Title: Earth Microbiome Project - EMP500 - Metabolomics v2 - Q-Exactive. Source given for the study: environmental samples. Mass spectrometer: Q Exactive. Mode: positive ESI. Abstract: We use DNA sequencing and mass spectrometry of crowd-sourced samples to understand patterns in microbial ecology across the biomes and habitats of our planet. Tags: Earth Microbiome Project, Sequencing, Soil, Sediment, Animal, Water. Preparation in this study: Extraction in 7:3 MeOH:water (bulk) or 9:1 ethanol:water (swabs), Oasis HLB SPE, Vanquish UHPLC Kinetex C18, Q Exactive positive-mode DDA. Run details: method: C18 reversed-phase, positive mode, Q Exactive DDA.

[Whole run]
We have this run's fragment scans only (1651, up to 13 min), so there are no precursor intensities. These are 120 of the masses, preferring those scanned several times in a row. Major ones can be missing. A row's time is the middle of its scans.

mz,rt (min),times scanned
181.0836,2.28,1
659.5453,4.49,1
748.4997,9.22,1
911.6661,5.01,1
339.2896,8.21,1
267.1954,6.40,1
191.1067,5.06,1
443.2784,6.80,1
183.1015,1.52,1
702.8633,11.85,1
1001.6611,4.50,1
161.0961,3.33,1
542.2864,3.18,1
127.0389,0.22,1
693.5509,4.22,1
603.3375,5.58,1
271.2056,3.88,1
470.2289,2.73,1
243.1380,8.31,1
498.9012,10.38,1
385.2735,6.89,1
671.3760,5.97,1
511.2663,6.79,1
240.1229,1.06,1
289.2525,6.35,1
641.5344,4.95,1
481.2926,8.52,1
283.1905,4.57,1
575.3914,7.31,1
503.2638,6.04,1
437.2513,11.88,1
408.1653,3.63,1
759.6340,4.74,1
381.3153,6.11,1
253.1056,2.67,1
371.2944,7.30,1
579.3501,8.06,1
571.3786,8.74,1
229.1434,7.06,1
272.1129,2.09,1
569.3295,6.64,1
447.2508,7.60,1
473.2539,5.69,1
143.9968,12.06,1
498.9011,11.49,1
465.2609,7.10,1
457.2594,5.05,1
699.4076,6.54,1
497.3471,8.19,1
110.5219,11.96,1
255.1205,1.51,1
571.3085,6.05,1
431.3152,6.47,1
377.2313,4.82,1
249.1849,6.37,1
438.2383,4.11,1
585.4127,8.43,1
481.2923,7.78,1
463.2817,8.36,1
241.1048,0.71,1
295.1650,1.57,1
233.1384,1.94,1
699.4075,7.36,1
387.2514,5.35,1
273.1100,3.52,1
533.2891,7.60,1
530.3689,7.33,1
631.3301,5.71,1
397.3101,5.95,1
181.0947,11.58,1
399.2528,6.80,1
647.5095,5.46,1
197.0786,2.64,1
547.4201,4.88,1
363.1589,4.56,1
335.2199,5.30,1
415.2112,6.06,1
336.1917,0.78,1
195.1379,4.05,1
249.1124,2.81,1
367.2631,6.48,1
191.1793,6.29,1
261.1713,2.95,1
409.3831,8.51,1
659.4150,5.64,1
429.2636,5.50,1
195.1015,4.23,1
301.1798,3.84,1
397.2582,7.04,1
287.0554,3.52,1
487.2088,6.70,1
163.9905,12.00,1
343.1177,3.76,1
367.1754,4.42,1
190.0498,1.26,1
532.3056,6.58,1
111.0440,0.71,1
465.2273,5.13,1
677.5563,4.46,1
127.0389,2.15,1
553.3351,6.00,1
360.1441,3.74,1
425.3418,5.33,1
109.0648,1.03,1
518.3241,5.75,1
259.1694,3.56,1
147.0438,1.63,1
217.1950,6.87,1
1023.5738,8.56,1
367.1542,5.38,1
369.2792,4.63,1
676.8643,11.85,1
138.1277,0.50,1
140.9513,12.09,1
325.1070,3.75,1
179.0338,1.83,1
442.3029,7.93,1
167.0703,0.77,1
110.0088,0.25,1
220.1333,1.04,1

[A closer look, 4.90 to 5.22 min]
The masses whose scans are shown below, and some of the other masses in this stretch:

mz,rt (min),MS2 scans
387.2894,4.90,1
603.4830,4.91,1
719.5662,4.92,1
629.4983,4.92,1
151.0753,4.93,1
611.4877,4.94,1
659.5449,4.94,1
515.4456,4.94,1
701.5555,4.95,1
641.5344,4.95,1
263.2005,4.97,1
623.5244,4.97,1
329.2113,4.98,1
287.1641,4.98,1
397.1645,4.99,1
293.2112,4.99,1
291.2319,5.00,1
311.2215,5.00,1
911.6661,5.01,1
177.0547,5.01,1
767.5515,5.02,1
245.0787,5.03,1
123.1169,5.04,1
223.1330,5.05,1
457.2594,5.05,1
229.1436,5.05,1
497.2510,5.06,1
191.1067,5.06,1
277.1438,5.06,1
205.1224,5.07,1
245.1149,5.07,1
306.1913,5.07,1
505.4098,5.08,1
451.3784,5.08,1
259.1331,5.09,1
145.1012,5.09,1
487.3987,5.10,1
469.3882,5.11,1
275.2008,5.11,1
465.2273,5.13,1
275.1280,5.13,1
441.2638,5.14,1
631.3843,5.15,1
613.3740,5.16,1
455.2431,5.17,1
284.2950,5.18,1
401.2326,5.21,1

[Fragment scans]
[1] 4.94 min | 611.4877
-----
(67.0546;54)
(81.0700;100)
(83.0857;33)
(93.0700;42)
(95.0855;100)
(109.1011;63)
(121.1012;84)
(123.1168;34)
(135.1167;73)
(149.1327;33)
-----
Best ion formula, uncertain: C36H67O7+. (p = 0.77).
Candidates for C36H68O8 [M+H-H2O]+, with the chance of each: CCCCCC=CCC(O)C(O)CCCCCCCC(=O)OC(CCCCCCCC(=O)O)C(O)CCCCCCCCO (in silico), p=0.07; CCCCCC=CCC(O)C(O)CCCCCCCC(=O)OC(CCCCCCCC(=O)O)C(O)CC(O)CCCCCC (in silico), p=0.06; something else, p=0.87
Assigned peaks: 149.1327 = C11H17+; 123.1168 = C9H15+; 109.1011 = C8H13+; 95.0855 = C7H11+; 93.0700 = C7H9+; 83.0857 = C6H11+; 81.0700 = C6H9+; 67.0546 = C5H7+

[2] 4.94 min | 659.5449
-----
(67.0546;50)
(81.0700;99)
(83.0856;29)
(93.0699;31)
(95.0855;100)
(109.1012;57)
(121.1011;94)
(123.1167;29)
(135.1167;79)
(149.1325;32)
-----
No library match. Tentative formulas, best first: C38H75O8+ 0.85. The first would be C38H74O8 as [M+H]+. If C38H75O8+: fragments: 149.1325 C11H17+, 123.1167 C9H15+, 109.1012 C8H13+, 95.0855 C7H11+, 93.0699 C7H9+, 83.0856 C6H11+, 81.0700 C6H9+, 67.0546 C5H7+.

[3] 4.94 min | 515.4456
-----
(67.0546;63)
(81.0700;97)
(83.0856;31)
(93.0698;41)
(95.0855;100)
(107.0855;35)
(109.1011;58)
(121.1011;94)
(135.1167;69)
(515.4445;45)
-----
Best ion formula, uncertain: C34H59O3+. (p = 0.78).
Assigned peaks: 515.4445 = C34H59O3+ (precursor); 109.1011 = C8H13+; 107.0855 = C8H11+; 95.0855 = C7H11+; 93.0698 = C7H9+; 83.0856 = C6H11+; 81.0700 = C6H9+; 67.0546 = C5H7+

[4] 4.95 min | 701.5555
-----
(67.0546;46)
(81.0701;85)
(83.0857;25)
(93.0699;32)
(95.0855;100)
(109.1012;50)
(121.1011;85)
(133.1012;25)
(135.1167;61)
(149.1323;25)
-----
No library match. Tentative formulas, best first: C40H77O9+ 0.85. The first would be C40H76O9 as [M+H]+. If C40H77O9+: assigned product ions: 149.1323 C11H17+, 109.1012 C8H13+, 95.0855 C7H11+, 93.0699 C7H9+, 83.0857 C6H11+, 81.0701 C6H9+, 67.0546 C5H7+.

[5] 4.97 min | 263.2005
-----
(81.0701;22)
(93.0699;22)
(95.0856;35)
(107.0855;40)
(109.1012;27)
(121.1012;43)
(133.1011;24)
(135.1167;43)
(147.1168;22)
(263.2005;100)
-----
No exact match. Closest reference: b-Caryophyllene oxide, C=C1CCC2OC2(C)CCC2C1CC2(C)C ([M+H]+ 221.1900), shifted by +42.0106 (+C2H2O). Ion C17H27O2+, neutral C17H26O2. Suggests an acetyl group added. The link is tentative.
Assigned peaks: 263.2005 = C17H27O2+ (precursor); 147.1168 = C11H15+; 109.1012 = C8H13+; 107.0855 = C8H11+; 95.0856 = C7H11+; 93.0699 = C7H9+; 81.0701 = C6H9+

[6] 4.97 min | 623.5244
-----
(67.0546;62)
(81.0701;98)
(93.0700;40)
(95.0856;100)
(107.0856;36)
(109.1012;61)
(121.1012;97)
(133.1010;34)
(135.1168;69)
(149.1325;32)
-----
Level 4: C38H70O6 | [M+H]+.
Assigned peaks: 149.1325 = C11H17+; 109.1012 = C8H13+; 107.0856 = C8H11+; 95.0856 = C7H11+; 93.0700 = C7H9+; 81.0701 = C6H9+; 67.0546 = C5H7+

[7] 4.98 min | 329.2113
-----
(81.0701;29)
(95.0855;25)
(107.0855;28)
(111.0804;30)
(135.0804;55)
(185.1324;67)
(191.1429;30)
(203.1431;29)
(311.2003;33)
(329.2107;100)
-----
Composition C21H29O3+; not identified further. (p = 1.00).
Candidates for C21H30O4 [M+H-H2O]+, with the chance of each: Corticosterone, CC12CCC(=O)C=C1CCC1C2C(O)CC2(C)C(C(=O)CO)CCC12, p=0.17; something else, p=0.83
Assigned peaks: 329.2107 = C21H29O3+ (precursor); 311.2003 = C21H27O2+ (loss of H2O); 203.1431 = C14H19O+; 191.1429 = C13H19O+; 185.1324 = C14H17+; 135.0804 = C9H11O+; 111.0804 = C7H11O+; 107.0855 = C8H11+; 95.0855 = C7H11+; 81.0701 = C6H9+

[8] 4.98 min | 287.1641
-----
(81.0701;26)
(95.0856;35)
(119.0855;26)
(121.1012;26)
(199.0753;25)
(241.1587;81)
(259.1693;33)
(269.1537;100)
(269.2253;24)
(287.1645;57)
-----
Composition C18H23O3+; not identified further. (p = 1.00).
Assigned peaks: 287.1645 = C18H23O3+ (precursor); 269.1537 = C18H21O2+ (loss of H2O); 259.1693 = C17H23O2+ (loss of CO); 241.1587 = C17H21O+ (loss of CH2O2); 199.0753 = C13H11O2+ (loss of C5H12O); 119.0855 = C9H11+; 95.0856 = C7H11+; 81.0701 = C6H9+

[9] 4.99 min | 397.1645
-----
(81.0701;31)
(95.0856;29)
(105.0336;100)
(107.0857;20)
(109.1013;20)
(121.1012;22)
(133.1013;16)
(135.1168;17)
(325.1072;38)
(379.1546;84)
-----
Composition C23H25O6+; not identified further. (p = 0.98).
Assigned peaks: 379.1546 = C23H23O5+ (loss of H2O); 325.1072 = C19H17O5+ (loss of C4H8O); 109.1013 = C8H13+; 107.0857 = C8H11+; 105.0336 = C7H5O+; 95.0856 = C7H11+; 81.0701 = C6H9+

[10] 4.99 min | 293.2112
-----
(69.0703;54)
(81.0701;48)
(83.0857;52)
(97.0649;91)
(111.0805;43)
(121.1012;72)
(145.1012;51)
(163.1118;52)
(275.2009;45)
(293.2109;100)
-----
Composition C18H29O3+; not identified further. (p = 1.00).
Assigned peaks: 293.2109 = C18H29O3+ (precursor); 275.2009 = C18H27O2+ (loss of H2O); 163.1118 = C11H15O+; 111.0805 = C7H11O+; 97.0649 = C6H9O+; 83.0857 = C6H11+; 81.0701 = C6H9+; 69.0703 = C5H9+

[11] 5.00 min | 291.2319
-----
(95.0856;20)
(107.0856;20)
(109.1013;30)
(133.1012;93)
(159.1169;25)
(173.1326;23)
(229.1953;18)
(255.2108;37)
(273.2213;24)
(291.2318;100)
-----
C19H31O2+; most likely C19H30O2 as [M+H]+. No structure assigned. (p = 0.88).
Assigned peaks: 291.2318 = C19H31O2+ (precursor); 273.2213 = C19H29O+ (loss of H2O); 255.2108 = C19H27+ (loss of 2 H2O); 229.1953 = C17H25+ (loss of C2H6O2); 173.1326 = C13H17+; 109.1013 = C8H13+; 107.0856 = C8H11+; 95.0856 = C7H11+

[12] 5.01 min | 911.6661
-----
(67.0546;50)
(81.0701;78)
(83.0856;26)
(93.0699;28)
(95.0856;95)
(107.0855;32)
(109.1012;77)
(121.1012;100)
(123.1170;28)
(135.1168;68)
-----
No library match. No confident formula. By mass alone: 123.1170 C9H15+, 109.1012 C8H13+, 107.0855 C8H11+, 95.0856 C7H11+, 93.0699 C7H9+, 83.0856 C6H11+, 81.0701 C6H9+, 67.0546 C5H7+.

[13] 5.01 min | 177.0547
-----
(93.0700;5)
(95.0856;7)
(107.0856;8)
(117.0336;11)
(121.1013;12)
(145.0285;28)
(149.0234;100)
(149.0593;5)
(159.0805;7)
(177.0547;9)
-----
Composition C10H9O3+; not identified further. (p = 0.96).
Candidates for C10H10O4 [M+H-H2O]+, with the chance of each: Monoethyl phthalate, CCOC(=O)c1ccccc1C(=O)O, p=0.19; something else, p=0.81
Assigned peaks: 177.0547 = C10H9O3+ (precursor); 149.0593 = C9H9O2+ (loss of CO); 149.0234 = C8H5O3+ (loss of C2H4); 145.0285 = C9H5O2+ (loss of CH4O); 117.0336 = C8H5O+ (loss of C2H4O2); 93.0700 = C7H9+ (loss of C3O3)

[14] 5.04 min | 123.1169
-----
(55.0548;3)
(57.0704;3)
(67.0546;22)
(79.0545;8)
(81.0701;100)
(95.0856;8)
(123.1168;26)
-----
Composition C9H15+; not identified further. (p = 1.00).
Assigned peaks: 123.1168 = C9H15+ (precursor); 95.0856 = C7H11+ (loss of C2H4); 81.0701 = C6H9+ (loss of C3H6); 79.0545 = C6H7+ (loss of C3H8); 67.0546 = C5H7+ (loss of C4H8)

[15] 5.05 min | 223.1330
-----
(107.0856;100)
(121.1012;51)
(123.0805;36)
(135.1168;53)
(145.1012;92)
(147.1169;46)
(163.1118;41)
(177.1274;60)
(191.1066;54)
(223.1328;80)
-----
C13H19O3+; most likely C13H18O3 as [M+H]+. No structure assigned. (p = 0.73).
Assigned peaks: 223.1328 = C13H19O3+ (precursor); 191.1066 = C12H15O2+ (loss of CH4O); 177.1274 = C12H17O+ (loss of CH2O2); 163.1118 = C11H15O+ (loss of C2H4O2); 147.1169 = C11H15+ (loss of C2H4O3); 123.0805 = C8H11O+; 107.0856 = C8H11+

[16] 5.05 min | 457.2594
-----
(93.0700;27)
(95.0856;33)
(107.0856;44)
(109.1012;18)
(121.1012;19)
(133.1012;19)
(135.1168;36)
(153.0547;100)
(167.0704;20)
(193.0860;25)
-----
Composition C27H37O6+; not identified further. (p = 0.98).
Assigned peaks: 193.0860 = C11H13O3+; 167.0704 = C9H11O3+; 153.0547 = C8H9O3+; 109.1012 = C8H13+; 107.0856 = C8H11+; 95.0856 = C7H11+; 93.0700 = C7H9+

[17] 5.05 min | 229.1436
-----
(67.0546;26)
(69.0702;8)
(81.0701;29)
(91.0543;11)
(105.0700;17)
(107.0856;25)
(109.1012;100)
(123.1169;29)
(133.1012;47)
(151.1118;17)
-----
C12H21O4+; most likely C12H20O4 as [M+H]+. No structure assigned. (p = 0.83).
Assigned peaks: 151.1118 = C10H15O+ (loss of C2H6O3); 123.1169 = C9H15+; 109.1012 = C8H13+; 107.0856 = C8H11+; 105.0700 = C8H9+; 91.0543 = C7H7+; 81.0701 = C6H9+; 69.0702 = C5H9+; 67.0546 = C5H7+

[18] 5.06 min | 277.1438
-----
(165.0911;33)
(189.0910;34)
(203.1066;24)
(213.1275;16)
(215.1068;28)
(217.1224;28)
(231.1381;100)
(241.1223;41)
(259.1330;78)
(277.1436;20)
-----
C16H21O4+; most likely C16H20O4 as [M+H]+. No structure assigned. (p = 0.85).
Candidates, with the chance of each: CC1=C(C)C(=O)C(CCC2(C)CCC(=O)O2)=C(C)C1=O as [M+H]+, p=0.21; CC(=CCC1=C(C)C(=O)C(C)=C(C)C1=O)CCC(=O)O as [M+H]+, p=0.16; Tocopheronic acid, CC1=C(C)C(=O)C(CCC(C)(O)CCC(=O)O)=C(C)C1=O as [M+H-H2O]+, p=0.07; something else, p=0.56
Assigned peaks: 277.1436 = C16H21O4+ (precursor); 259.1330 = C16H19O3+ (loss of H2O); 241.1223 = C16H17O2+ (loss of 2 H2O); 231.1381 = C15H19O2+ (loss of CH2O2); 217.1224 = C14H17O2+ (loss of C2H4O2); 215.1068 = C14H15O2+ (loss of C2H6O2); 213.1275 = C15H17O+ (loss of CH2O2 + H2O); 203.1066 = C13H15O2+ (loss of C3H6O2); 189.0910 = C12H13O2+ (loss of C4H8O2); 165.0911 = C10H13O2+

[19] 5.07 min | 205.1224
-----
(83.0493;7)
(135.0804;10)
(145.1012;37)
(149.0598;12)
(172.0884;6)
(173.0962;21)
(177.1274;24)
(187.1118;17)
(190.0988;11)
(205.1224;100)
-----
Appears at about the same time as scan 15, and together they fit one molecule, C13H18O3, as [M+H]+ there and [M+H-H2O]+ here. The ion is then C13H17O2+.
Assigned peaks: 205.1224 = C13H17O2+ (precursor); 190.0988 = C12H14O2+•; 187.1118 = C13H15O+ (loss of H2O); 177.1274 = C12H17O+ (loss of CO); 173.0962 = C12H13O+ (loss of CH4O); 172.0884 = C12H12O+•; 149.0598 = C9H9O2+ (loss of C4H8); 135.0804 = C9H11O+ (loss of C4H6O); 83.0493 = C5H7O+

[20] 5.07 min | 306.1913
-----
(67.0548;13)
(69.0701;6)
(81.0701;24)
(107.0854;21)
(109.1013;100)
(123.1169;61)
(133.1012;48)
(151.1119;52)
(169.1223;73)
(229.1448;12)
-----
C14H28NO6+; most likely C14H24O6 as [M+NH4]+. No structure assigned. (p = 0.97).
Assigned peaks: 169.1223 = C10H17O2+; 151.1119 = C10H15O+; 123.1169 = C9H15+; 109.1013 = C8H13+; 107.0854 = C8H11+; 81.0701 = C6H9+; 69.0701 = C5H9+; 67.0548 = C5H7+

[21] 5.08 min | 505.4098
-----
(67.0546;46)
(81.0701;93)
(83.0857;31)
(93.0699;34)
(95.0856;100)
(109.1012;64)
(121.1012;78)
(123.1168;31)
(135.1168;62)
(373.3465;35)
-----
C28H57O7+; most likely C28H56O7 as [M+H]+. No structure assigned. (p = 0.99).
Assigned peaks: 373.3465 = C26H45O+; 123.1168 = C9H15+; 109.1012 = C8H13+; 95.0856 = C7H11+; 93.0699 = C7H9+; 83.0857 = C6H11+; 81.0701 = C6H9+; 67.0546 = C5H7+

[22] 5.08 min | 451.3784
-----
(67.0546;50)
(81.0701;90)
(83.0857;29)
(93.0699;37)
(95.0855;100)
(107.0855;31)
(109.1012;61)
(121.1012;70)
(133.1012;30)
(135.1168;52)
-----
Composition C28H51O4+; not identified further. (p = 0.99).
Assigned peaks: 109.1012 = C8H13+; 107.0855 = C8H11+; 95.0855 = C7H11+; 93.0699 = C7H9+; 83.0857 = C6H11+; 81.0701 = C6H9+; 67.0546 = C5H7+

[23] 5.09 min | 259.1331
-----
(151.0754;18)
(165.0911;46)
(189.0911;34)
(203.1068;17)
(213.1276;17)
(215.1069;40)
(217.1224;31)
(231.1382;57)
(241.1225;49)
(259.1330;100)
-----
Appears at about the same time as scan 18, and the two masses fit one molecule, C16H20O4, as [M+H]+ there and [M+H-H2O]+ here. So this ion is probably C16H19O3+.
Assigned peaks: 259.1330 = C16H19O3+ (precursor); 241.1225 = C16H17O2+ (loss of H2O); 231.1382 = C15H19O2+ (loss of CO); 217.1224 = C14H17O2+ (loss of C2H2O); 215.1069 = C14H15O2+ (loss of C2H4O); 213.1276 = C15H17O+ (loss of CH2O2); 203.1068 = C13H15O2+ (loss of C3H4O); 189.0911 = C12H13O2+ (loss of C4H6O); 165.0911 = C10H13O2+ (loss of C6H6O); 151.0754 = C9H11O2+

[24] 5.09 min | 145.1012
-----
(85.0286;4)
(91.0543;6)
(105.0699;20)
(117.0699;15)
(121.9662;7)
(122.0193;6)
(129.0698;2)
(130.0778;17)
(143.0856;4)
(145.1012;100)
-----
Composition C11H13+; not identified further. (p = 1.00).
Assigned peaks: 130.0778 = C10H10+•; 129.0698 = C10H9+ (loss of CH4); 117.0699 = C9H9+ (loss of C2H4); 105.0699 = C8H9+ (loss of C3H4); 91.0543 = C7H7+ (loss of C4H6)

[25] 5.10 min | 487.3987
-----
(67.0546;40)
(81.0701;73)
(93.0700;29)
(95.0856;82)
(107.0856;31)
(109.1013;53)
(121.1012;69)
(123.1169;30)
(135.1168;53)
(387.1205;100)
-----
Comes out with scan 21, and together they fit one molecule, C28H56O7, as [M+H]+ there and [M+H-H2O]+ here. That would make the ion C28H55O6+.
Assigned peaks: 123.1169 = C9H15+; 109.1013 = C8H13+; 107.0856 = C8H11+; 95.0856 = C7H11+; 93.0700 = C7H9+; 81.0701 = C6H9+; 67.0546 = C5H7+

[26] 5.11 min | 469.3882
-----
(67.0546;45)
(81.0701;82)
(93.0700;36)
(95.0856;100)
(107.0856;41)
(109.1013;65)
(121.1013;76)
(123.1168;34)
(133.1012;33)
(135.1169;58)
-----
Comes out with scan 21, and together they fit one molecule, C28H56O7, as [M+H]+ there and [M+H-2H2O]+ here. The ion is then C28H53O5+.
Assigned peaks: 123.1168 = C9H15+; 109.1013 = C8H13+; 107.0856 = C8H11+; 95.0856 = C7H11+; 93.0700 = C7H9+; 81.0701 = C6H9+; 67.0546 = C5H7+

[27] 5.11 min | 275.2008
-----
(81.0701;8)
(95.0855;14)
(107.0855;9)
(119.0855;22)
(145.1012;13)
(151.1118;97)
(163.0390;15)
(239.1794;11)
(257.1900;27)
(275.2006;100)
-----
Composition C18H27O2+; not identified further. (p = 1.00).
Assigned peaks: 275.2006 = C18H27O2+ (precursor); 257.1900 = C18H25O+ (loss of H2O); 239.1794 = C18H23+ (loss of 2 H2O); 151.1118 = C10H15O+; 119.0855 = C9H11+; 107.0855 = C8H11+; 95.0855 = C7H11+; 81.0701 = C6H9+

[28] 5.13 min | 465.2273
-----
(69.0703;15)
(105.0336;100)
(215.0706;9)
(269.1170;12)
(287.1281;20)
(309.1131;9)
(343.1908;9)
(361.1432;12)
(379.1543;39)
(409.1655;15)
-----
Composition C28H33O6+; not identified further. (p = 1.00).
Assigned peaks: 409.1655 = C24H25O6+ (loss of C4H8); 379.1543 = C23H23O5+ (loss of C5H10O); 361.1432 = C23H21O4+; 343.1908 = C21H27O4+; 309.1131 = C19H17O4+; 287.1281 = C17H19O4+; 269.1170 = C17H17O3+; 215.0706 = C13H11O3+; 105.0336 = C7H5O+; 69.0703 = C5H9+

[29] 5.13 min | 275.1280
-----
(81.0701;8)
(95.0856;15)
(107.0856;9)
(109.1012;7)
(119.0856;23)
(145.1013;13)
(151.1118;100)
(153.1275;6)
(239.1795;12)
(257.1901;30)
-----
Composition C16H19O4+; not identified further. (p = 0.91).
Assigned peaks: 151.1118 = C10H15O+; 119.0856 = C9H11+; 109.1012 = C8H13+; 107.0856 = C8H11+; 95.0856 = C7H11+; 81.0701 = C6H9+

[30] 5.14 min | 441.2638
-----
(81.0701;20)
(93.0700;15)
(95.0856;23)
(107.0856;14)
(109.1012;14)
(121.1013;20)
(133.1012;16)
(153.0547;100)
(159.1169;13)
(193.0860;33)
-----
Composition C27H37O5+; not identified further. (p = 0.99).
Assigned peaks: 193.0860 = C11H13O3+; 153.0547 = C8H9O3+; 109.1012 = C8H13+; 107.0856 = C8H11+; 95.0856 = C7H11+; 93.0700 = C7H9+; 81.0701 = C6H9+

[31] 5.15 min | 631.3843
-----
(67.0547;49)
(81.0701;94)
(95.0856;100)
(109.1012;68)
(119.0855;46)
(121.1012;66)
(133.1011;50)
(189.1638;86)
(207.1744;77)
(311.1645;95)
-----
Best ion formula, uncertain: C36H55O9+. (p = 0.85).
Assigned peaks: 311.1645 = C20H23O3+; 207.1744 = C14H23O+; 189.1638 = C14H21+; 119.0855 = C9H11+; 109.1012 = C8H13+; 95.0856 = C7H11+; 81.0701 = C6H9+; 67.0547 = C5H7+

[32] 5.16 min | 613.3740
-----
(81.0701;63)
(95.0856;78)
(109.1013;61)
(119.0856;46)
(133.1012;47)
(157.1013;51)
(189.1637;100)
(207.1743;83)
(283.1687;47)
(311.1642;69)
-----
Best ion formula, uncertain: C36H53O8+. (p = 0.68).
Candidates for C36H52O8 [M+H]+, with the chance of each: Nemadectin, CC1=CCC2CC(CC3(CC(O)C(C)C(C(C)=CC(C)C)O3)O2)OC(=O)C2C=C(C)C(O)C3OCC(=CC=CC(C)C1)C23O, p=0.11; something else, p=0.89
Assigned peaks: 311.1642 = C20H23O3+; 283.1687 = C19H23O2+; 207.1743 = C14H23O+; 189.1637 = C14H21+; 157.1013 = C12H13+; 119.0856 = C9H11+; 109.1013 = C8H13+; 95.0856 = C7H11+; 81.0701 = C6H9+

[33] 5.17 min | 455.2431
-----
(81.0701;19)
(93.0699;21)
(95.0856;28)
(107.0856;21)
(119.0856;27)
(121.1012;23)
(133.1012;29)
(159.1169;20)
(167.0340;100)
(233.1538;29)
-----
Best ion formula, uncertain: C27H35O6+. (p = 0.89).
Assigned peaks: 233.1538 = C15H21O2+; 167.0340 = C8H7O4+; 119.0856 = C9H11+; 107.0856 = C8H11+; 95.0856 = C7H11+; 93.0699 = C7H9+; 81.0701 = C6H9+

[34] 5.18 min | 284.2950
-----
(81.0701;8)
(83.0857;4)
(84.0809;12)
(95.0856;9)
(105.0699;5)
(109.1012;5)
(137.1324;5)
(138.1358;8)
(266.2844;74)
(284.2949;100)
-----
C18H38NO+; most likely C18H37NO as [M+H]+. No structure assigned. (p = 0.94).
Assigned peaks: 284.2949 = C18H38NO+ (precursor); 266.2844 = C18H36N+ (loss of H2O); 137.1324 = C10H17+; 109.1012 = C8H13+; 95.0856 = C7H11+; 84.0809 = C5H10N+; 83.0857 = C6H11+; 81.0701 = C6H9+

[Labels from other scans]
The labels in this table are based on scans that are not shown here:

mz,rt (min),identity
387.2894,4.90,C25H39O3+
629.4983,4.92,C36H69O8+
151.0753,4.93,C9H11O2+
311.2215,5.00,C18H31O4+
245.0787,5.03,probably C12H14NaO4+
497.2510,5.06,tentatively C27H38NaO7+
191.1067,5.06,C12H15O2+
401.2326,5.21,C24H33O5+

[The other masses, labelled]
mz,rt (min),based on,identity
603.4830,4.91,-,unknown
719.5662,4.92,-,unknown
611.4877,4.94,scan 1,tentatively C36H67O7+
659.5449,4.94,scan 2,unknown
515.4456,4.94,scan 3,tentatively C34H59O3+
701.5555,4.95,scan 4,unknown
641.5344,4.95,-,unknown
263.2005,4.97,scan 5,probably C17H26O2 [M+H]+
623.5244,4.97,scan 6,probably C38H70O6 [M+H]+
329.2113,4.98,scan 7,C21H29O3+
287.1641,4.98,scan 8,C18H23O3+
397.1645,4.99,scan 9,C23H25O6+
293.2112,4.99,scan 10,C18H29O3+
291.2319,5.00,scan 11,probably C19H30O2 [M+H]+
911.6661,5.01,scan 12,unknown
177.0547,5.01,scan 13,C10H9O3+
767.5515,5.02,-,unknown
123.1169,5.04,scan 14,C9H15+
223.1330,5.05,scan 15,probably C13H18O3 [M+H]+
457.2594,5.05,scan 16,C27H37O6+
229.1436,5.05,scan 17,probably C12H20O4 [M+H]+
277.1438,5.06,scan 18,probably C16H20O4 [M+H]+
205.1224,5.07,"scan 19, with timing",probably [M+H-H2O]+ of the molecule that gives 223.1330 (C13H18O3)
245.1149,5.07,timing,probably [M+Na]+ of the molecule that gives 223.1330 (C13H18O3)
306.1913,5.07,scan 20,probably C14H24O6 [M+NH4]+
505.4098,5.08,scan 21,probably C28H56O7 [M+H]+
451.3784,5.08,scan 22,C28H51O4+
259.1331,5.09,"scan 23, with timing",probably [M+H-H2O]+ of the molecule that gives 277.1438 (C16H20O4)
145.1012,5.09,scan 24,C11H13+
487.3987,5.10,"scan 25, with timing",probably [M+H-H2O]+ of the molecule that gives 505.4098 (C28H56O7)
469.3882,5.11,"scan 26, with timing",probably [M+H-2H2O]+ of the molecule that gives 505.4098 (C28H56O7)
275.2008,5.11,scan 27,C18H27O2+
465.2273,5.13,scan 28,C28H33O6+
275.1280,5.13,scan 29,C16H19O4+
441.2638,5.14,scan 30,C27H37O5+
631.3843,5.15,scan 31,tentatively C36H55O9+
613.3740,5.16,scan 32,tentatively C36H53O8+
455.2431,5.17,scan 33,tentatively C27H35O6+
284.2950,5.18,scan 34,probably C18H37NO [M+H]+

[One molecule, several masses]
- At 5.05 min, 3 masses probably come from one molecule, C13H18O3: 223.1330 [M+H]+, 245.1149 [M+Na]+ and 205.1224 [M+H-H2O]+.
- At 5.06 min, 2 masses probably come from one molecule, C16H20O4: 277.1438 [M+H]+ and 259.1331 [M+H-H2O]+.
- At 5.08 min, 3 masses probably come from one molecule, C28H56O7: 505.4098 [M+H]+, 487.3987 [M+H-H2O]+ and 469.3882 [M+H-2H2O]+.